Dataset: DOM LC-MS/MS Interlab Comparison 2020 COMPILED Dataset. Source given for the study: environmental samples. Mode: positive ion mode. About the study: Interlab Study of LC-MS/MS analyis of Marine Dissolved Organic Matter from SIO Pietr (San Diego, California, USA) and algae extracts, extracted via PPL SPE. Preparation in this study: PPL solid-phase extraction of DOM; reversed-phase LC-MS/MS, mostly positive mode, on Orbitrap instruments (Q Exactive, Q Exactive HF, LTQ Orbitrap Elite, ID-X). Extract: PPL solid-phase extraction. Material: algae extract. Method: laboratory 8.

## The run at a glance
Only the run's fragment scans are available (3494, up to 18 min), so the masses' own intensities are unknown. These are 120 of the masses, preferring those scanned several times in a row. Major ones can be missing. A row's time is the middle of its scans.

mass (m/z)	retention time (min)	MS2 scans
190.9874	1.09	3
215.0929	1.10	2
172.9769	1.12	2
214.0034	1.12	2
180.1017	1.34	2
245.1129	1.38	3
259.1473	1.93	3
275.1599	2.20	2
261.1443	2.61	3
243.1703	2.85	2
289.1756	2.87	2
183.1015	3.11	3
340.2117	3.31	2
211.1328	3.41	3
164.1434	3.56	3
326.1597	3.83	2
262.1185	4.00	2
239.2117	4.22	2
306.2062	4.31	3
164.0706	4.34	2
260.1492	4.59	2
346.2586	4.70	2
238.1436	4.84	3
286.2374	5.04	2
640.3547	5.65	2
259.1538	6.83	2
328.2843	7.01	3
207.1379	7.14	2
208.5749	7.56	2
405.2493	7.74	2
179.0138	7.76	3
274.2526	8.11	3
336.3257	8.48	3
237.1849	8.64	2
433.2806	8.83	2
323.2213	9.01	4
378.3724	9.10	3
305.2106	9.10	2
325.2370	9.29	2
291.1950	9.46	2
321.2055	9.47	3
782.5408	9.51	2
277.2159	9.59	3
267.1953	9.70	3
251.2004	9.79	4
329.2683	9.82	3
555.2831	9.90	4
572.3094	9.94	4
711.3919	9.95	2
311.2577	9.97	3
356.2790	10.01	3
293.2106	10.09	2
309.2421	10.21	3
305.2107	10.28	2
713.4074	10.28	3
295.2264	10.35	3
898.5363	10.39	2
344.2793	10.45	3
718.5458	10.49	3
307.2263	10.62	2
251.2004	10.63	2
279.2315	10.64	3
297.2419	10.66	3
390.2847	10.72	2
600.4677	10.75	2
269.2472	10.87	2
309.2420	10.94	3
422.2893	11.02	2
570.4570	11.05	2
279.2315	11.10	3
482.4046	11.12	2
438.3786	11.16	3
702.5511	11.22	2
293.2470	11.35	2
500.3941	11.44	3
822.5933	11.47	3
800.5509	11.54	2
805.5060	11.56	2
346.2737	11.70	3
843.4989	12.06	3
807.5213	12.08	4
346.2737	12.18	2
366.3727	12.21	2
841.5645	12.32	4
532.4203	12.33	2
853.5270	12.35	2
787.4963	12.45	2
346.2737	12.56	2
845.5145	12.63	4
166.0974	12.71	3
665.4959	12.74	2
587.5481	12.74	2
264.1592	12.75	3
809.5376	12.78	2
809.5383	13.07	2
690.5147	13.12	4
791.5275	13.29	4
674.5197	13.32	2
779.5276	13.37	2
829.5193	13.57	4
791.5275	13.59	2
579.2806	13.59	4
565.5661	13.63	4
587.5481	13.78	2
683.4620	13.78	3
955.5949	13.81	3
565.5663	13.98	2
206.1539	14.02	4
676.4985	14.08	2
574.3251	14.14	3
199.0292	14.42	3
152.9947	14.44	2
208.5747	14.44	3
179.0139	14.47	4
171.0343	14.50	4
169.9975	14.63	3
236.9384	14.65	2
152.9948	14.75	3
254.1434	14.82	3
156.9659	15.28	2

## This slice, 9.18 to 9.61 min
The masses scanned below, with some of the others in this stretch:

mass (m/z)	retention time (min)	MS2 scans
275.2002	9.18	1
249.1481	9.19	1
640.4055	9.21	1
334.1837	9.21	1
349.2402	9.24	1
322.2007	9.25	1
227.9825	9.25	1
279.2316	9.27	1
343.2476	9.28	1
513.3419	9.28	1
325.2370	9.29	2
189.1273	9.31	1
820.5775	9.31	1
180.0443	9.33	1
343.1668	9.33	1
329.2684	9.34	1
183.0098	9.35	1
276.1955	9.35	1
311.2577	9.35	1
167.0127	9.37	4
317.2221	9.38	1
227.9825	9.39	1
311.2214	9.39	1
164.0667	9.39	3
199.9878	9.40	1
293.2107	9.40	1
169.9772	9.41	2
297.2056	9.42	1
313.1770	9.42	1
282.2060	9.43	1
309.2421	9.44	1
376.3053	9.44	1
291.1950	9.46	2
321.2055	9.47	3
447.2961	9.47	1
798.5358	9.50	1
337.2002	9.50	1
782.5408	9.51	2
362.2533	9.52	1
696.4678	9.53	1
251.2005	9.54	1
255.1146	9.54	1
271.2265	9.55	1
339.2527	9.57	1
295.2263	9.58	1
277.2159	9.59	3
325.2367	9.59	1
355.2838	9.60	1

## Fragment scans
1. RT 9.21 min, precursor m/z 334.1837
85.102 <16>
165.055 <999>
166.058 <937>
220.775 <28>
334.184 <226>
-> Tentatively Isoxaben, CCC(C)(CC)c1cc(NC(=O)c2c(OC)cccc2OC)on1 or a related isomer (C18H24N2O4, [M+H]+). What was isolated is the M+1 isotope of that ion. Estimated probability 0.56.

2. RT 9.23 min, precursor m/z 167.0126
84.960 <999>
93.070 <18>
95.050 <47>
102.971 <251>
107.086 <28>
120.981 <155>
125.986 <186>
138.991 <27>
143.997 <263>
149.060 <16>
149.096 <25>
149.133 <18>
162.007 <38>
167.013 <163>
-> Likely inorganic or metal-containing ion. Estimated probability 0.80.

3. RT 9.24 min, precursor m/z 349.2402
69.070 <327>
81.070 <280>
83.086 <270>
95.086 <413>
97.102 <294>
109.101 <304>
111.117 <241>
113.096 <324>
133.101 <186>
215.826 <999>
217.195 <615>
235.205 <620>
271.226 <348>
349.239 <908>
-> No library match. No confident formula. Fragments with one fitting formula: 133.101 C10H13+, 113.096 C7H13O+, 111.117 C8H15+, 109.101 C8H13+, 97.102 C7H13+, 95.086 C7H11+, 83.086 C6H11+, 81.070 C6H9+.

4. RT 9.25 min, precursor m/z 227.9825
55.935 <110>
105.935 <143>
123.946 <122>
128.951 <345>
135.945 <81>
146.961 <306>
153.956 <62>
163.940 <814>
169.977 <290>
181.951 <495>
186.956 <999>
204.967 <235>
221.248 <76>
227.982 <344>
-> Likely inorganic or metal-containing ion. Estimated probability 0.80.

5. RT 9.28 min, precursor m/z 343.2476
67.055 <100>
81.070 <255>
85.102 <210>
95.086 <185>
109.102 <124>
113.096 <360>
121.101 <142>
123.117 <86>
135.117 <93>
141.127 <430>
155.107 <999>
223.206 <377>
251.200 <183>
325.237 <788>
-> Tentatively the lipid MG 16:2;O (C19H34O5, [M+H]+). Estimated probability 0.55.
Peaks: m/z 67.055 C5H7+ | m/z 81.070 C6H9+ | m/z 85.102 C6H13+ | m/z 95.086 C7H11+ | m/z 109.102 C8H13+ | m/z 113.096 C7H13O+ | m/z 121.101 C9H13+ | m/z 123.117 C9H15+ | m/z 135.117 C10H15+ | m/z 141.127 C9H17O+ | m/z 155.107 C9H15O2+ | m/z 223.206 C15H27O+ | m/z 251.200 C16H27O2+ loss of C3H8O3 | m/z 325.237 C19H33O4+ loss of H2O

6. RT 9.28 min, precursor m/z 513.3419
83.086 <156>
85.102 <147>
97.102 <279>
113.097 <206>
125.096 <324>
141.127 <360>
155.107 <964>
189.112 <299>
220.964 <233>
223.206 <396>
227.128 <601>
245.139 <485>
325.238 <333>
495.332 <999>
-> Formula C28H48O8 ([M+H]+), rings plus double bonds: 5. No structure assigned.
Peaks: m/z 83.086 C6H11+ | m/z 85.102 C6H13+ | m/z 97.102 C7H13+ | m/z 113.097 C7H13O+ | m/z 125.096 C8H13O+ | m/z 141.127 C9H17O+ | m/z 155.107 C9H15O2+ | m/z 189.112 C9H17O4+ | m/z 223.206 C15H27O+ | m/z 227.128 C12H19O4+ | m/z 245.139 C12H21O5+ | m/z 325.238 C19H33O4+ | m/z 495.332 C28H47O7+ loss of H2O

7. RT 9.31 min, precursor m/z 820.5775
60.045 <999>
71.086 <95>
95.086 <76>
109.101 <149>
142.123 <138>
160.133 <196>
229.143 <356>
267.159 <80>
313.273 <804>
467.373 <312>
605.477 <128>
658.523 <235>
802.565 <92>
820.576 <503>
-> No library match. No confident formula. Fragments with one fitting formula: 160.133 C8H18NO2+, 142.123 C8H16NO+, 109.101 C8H13+, 95.086 C7H11+, 71.086 C5H11+.

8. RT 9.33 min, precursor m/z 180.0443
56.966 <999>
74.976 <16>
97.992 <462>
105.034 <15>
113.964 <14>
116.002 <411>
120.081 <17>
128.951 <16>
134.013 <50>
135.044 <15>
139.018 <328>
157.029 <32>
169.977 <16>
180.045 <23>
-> Reads as calcium adduct ion (CaC6H10N3O+). Estimated probability 0.94.

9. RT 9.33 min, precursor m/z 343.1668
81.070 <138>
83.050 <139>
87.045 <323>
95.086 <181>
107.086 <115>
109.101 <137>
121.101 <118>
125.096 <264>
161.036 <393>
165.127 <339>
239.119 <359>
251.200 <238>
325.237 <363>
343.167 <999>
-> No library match. No confident formula. Fragments with one fitting formula: 165.127 C11H17O+, 125.096 C8H13O+, 121.101 C9H13+, 109.101 C8H13+, 107.086 C8H11+, 95.086 C7H11+, 87.045 C4H7O2+, 83.050 C5H7O+, 81.070 C6H9+.

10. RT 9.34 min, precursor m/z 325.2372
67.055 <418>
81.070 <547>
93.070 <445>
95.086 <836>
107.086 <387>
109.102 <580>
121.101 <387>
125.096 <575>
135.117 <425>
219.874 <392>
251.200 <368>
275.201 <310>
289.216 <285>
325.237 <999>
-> Comes out with scan 5, and the two masses fit one molecule, C19H34O5, as [M+H]+ there and [M+H-H2O]+ here. The ion is then C19H33O4+.
Peaks: m/z 67.055 C5H7+ | m/z 81.070 C6H9+ | m/z 93.070 C7H9+ | m/z 95.086 C7H11+ | m/z 107.086 C8H11+ | m/z 109.102 C8H13+ | m/z 121.101 C9H13+ | m/z 125.096 C8H13O+ | m/z 135.117 C10H15+ | m/z 251.200 C16H27O2+ loss of C3H6O2 | m/z 275.201 C18H27O2+ | m/z 289.216 C19H29O2+ loss of 2 H2O | m/z 325.237 precursor

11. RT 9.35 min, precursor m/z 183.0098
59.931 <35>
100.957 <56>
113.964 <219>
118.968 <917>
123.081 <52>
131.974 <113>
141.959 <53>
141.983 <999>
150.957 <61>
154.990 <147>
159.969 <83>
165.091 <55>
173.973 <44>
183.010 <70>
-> Likely inorganic or metal-containing ion. Estimated probability 0.80.

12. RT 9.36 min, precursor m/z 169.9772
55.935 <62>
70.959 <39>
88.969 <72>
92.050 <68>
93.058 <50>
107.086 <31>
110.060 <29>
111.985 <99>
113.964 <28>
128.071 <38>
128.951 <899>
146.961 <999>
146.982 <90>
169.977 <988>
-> Likely inorganic or metal-containing ion. Estimated probability 0.80.

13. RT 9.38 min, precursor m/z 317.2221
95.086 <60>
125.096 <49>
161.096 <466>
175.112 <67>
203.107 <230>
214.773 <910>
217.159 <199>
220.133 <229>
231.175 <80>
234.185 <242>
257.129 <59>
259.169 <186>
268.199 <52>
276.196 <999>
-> The ion is C19H29N2O2+. This ion alone may not settle the call. Estimated probability 0.94.
Peaks: m/z 95.086 C7H11+ | m/z 125.096 C8H13O+ | m/z 161.096 C11H13O+ | m/z 175.112 C12H15O+ | m/z 203.107 C13H15O2+ | m/z 217.159 C15H21O+ | m/z 220.133 C13H18NO2+ loss of C6H11N | m/z 231.175 C16H23O+ loss of C3H6N2O | m/z 234.185 C15H24NO+ loss of C4H5NO | m/z 259.169 C17H23O2+ loss of C2H6N2 | m/z 276.196 C17H26NO2+ loss of C2H3N

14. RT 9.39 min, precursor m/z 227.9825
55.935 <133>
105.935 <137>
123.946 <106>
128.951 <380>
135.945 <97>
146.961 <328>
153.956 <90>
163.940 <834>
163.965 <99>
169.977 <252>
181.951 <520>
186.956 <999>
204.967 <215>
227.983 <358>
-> Likely inorganic or metal-containing ion. Estimated probability 0.80.

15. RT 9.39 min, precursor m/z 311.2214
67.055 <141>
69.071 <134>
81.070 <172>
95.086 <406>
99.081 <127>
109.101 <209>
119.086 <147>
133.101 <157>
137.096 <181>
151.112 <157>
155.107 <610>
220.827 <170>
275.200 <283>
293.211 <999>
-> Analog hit: 8-hydroxy-8-(3-octyloxiran-2-yl)octanoic acid | CCCCCCCCC1OC1C(O)CCCCCCC(=O)O | [M+H-H2O]+ | delta +13.9793 | +O -H2. That gives C18H31O4+. Treat the relationship as a lead only.
Peaks: m/z 67.055 C5H7+ | m/z 69.071 C5H9+ | m/z 81.070 C6H9+ | m/z 95.086 C7H11+ | m/z 99.081 C6H11O+ | m/z 109.101 C8H13+ | m/z 119.086 C9H11+ | m/z 137.096 C9H13O+ | m/z 151.112 C10H15O+ | m/z 155.107 C9H15O2+ | m/z 275.200 C18H27O2+ loss of 2 H2O | m/z 293.211 C18H29O3+ loss of H2O

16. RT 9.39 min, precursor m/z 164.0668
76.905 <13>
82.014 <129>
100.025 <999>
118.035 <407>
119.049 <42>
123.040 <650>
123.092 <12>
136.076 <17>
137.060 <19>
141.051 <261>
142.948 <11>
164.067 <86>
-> Reads as magnesium adduct ion (MgC6H10N3O+). Estimated probability 0.56.

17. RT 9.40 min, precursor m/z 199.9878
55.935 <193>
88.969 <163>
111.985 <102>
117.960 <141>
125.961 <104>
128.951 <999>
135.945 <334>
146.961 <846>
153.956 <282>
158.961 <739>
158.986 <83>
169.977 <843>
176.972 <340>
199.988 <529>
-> Likely inorganic or metal-containing ion. Estimated probability 0.80.

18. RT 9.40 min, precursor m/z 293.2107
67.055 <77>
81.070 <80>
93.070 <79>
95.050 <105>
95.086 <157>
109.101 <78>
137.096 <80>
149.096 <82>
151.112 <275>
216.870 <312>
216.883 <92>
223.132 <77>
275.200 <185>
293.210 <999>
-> The ion is C18H29O3+. Possibly formed in the source. Estimated probability 1.00.
Peaks: m/z 67.055 C5H7+ | m/z 81.070 C6H9+ | m/z 93.070 C7H9+ | m/z 95.050 C6H7O+ | m/z 95.086 C7H11+ | m/z 109.101 C8H13+ | m/z 137.096 C9H13O+ | m/z 149.096 C10H13O+ | m/z 151.112 C10H15O+ | m/z 275.200 C18H27O2+ loss of H2O | m/z 293.210 precursor

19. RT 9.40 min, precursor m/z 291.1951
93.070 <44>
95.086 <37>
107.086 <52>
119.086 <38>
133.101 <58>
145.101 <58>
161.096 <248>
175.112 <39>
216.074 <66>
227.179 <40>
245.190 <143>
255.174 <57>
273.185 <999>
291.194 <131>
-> The ion is C18H27O3+. Estimated probability 1.00.
Peaks: m/z 93.070 C7H9+ | m/z 107.086 C8H11+ | m/z 133.101 C10H13+ | m/z 145.101 C11H13+ | m/z 161.096 C11H13O+ | m/z 227.179 C17H23+ loss of CH2O2 + H2O | m/z 245.190 C17H25O+ loss of CH2O2 | m/z 255.174 C18H23O+ loss of 2 H2O | m/z 273.185 C18H25O2+ loss of H2O | m/z 291.194 precursor

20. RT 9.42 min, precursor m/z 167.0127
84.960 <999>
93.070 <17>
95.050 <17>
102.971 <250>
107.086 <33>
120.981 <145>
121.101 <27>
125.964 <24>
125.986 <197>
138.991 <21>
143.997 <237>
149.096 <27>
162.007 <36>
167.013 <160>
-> Likely inorganic or metal-containing ion. Estimated probability 0.80.

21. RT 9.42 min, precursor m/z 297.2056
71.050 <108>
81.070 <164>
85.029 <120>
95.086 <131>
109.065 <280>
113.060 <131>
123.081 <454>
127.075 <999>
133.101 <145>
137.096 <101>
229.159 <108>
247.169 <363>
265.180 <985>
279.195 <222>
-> Best ion formula, uncertain: C17H29O4+. Estimated probability 0.82.
Peaks: m/z 71.050 C4H7O+ | m/z 81.070 C6H9+ | m/z 85.029 C4H5O2+ | m/z 95.086 C7H11+ | m/z 109.065 C7H9O+ | m/z 113.060 C6H9O2+ | m/z 123.081 C8H11O+ | m/z 127.075 C7H11O2+ | m/z 133.101 C10H13+ | m/z 137.096 C9H13O+ | m/z 229.159 C16H21O+ | m/z 247.169 C16H23O2+ | m/z 265.180 C16H25O3+ loss of CH4O | m/z 279.195 C17H27O3+ loss of H2O

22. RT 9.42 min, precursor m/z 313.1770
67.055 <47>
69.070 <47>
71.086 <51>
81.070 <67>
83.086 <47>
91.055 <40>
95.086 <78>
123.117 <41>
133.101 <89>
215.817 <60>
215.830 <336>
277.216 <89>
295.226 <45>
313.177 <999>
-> The ion is C18H26NaO3+. This ion alone may not settle the call. Estimated probability 0.98.
Peaks: m/z 67.055 C5H7+ | m/z 69.070 C5H9+ | m/z 71.086 C5H11+ | m/z 81.070 C6H9+ | m/z 83.086 C6H11+ | m/z 91.055 C7H7+ | m/z 95.086 C7H11+ | m/z 123.117 C9H15+ | m/z 133.101 C10H13+ | m/z 313.177 precursor

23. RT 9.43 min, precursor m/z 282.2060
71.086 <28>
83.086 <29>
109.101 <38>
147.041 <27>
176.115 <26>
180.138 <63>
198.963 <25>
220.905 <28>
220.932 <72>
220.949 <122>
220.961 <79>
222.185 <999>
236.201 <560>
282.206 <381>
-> The ion is C16H28NO3+. Estimated probability 0.95.
Peaks: m/z 180.138 C11H18NO+ | m/z 222.185 C14H24NO+ loss of C2H4O2 | m/z 236.201 C15H26NO+ loss of CH2O2 | m/z 282.206 precursor

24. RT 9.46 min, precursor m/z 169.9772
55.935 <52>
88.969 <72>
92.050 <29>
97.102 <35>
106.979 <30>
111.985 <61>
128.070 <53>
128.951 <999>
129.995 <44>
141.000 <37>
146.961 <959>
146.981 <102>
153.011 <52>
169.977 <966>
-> Likely inorganic or metal-containing ion. Estimated probability 0.80.

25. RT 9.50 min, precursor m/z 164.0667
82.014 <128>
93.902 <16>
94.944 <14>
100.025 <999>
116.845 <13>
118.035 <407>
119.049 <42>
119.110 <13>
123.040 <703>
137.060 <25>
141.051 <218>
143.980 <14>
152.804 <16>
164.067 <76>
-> Reads as magnesium adduct ion (MgC6H10N3O+). Estimated probability 0.56.

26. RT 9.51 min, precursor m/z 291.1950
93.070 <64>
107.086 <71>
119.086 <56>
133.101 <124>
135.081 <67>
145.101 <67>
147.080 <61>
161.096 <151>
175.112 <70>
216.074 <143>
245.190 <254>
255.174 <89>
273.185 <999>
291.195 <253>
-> The ion is C18H27O3+. Estimated probability 1.00.
Peaks: m/z 93.070 C7H9+ | m/z 107.086 C8H11+ | m/z 119.086 C9H11+ | m/z 133.101 C10H13+ | m/z 135.081 C9H11O+ | m/z 145.101 C11H13+ | m/z 147.080 C10H11O+ | m/z 161.096 C11H13O+ | m/z 175.112 C12H15O+ | m/z 245.190 C17H25O+ loss of CH2O2 | m/z 255.174 C18H23O+ loss of 2 H2O | m/z 273.185 C18H25O2+ loss of H2O | m/z 291.195 precursor

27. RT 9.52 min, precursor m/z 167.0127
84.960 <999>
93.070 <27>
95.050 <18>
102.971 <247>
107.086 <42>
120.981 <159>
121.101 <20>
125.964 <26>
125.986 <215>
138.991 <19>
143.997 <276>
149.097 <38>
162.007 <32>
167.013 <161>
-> Likely inorganic or metal-containing ion. Estimated probability 0.80.

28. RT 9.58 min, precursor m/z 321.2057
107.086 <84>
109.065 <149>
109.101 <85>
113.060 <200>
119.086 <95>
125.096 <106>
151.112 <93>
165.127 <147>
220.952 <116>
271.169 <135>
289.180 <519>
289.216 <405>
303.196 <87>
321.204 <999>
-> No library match. No confident formula. Mass differences fit H2O to 303.196, CH4O to 289.180. Fragments with one fitting formula: 151.112 C10H15O+, 125.096 C8H13O+, 119.086 C9H11+, 113.060 C6H9O2+, 109.101 C8H13+, 109.065 C7H9O+, 107.086 C8H11+.

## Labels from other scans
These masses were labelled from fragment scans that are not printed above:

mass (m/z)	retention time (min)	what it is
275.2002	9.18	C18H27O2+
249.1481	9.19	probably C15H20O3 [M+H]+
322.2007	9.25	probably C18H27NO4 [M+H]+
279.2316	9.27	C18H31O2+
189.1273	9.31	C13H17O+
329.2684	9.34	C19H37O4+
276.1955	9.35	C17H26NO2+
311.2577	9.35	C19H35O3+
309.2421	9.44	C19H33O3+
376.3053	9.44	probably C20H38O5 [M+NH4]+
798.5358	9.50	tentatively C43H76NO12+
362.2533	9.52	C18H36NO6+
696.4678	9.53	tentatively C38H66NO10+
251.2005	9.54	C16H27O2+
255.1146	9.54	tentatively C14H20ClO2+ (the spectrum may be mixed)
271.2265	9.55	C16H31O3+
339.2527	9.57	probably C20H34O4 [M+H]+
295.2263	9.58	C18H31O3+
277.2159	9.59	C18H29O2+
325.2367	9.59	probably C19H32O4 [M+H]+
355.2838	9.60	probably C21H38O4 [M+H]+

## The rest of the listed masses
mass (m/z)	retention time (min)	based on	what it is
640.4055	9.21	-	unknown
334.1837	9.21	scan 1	perhaps an isotope peak of C18H25N2O4+
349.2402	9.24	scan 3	unknown
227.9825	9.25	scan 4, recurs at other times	probably an inorganic or metal-containing ion (perhaps background, or a peak's tail)
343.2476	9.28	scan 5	tentatively MG 16:2;O, C19H34O5 [M+H]+
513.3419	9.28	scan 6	probably C28H48O8 [M+H]+
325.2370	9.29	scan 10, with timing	probably [M+H-H2O]+ of the molecule that gives 343.2476 (tentatively MG 16:2;O)
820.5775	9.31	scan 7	unknown
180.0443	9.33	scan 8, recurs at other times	probably a calcium adduct ion (perhaps background, or a peak's tail)
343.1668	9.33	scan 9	unknown
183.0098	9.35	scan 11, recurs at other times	probably an inorganic or metal-containing ion (perhaps background, or a peak's tail)
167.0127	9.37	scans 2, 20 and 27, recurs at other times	probably an inorganic or metal-containing ion (perhaps background, or a peak's tail)
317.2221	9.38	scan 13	probably C19H29N2O2+
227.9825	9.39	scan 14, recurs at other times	probably an inorganic or metal-containing ion (perhaps background, or a peak's tail)
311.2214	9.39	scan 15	C18H31O4+
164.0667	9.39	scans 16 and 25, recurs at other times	probably a magnesium adduct ion (perhaps background, or a peak's tail)
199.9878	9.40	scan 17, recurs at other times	probably an inorganic or metal-containing ion (perhaps background, or a peak's tail)
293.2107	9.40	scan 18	C18H29O3+
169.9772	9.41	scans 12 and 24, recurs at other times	probably an inorganic or metal-containing ion (perhaps background, or a peak's tail)
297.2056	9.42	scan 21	tentatively C17H29O4+
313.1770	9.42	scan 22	probably C18H26NaO3+
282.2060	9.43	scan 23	C16H28NO3+
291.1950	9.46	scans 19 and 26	C18H27O3+
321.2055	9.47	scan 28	unknown
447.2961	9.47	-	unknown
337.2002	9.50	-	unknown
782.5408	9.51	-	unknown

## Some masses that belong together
- At 9.28 min, 2 masses probably come from one molecule, tentatively MG 16:2;O (C19H34O5): 343.2476 [M+H]+ and 325.2370 [M+H-H2O]+.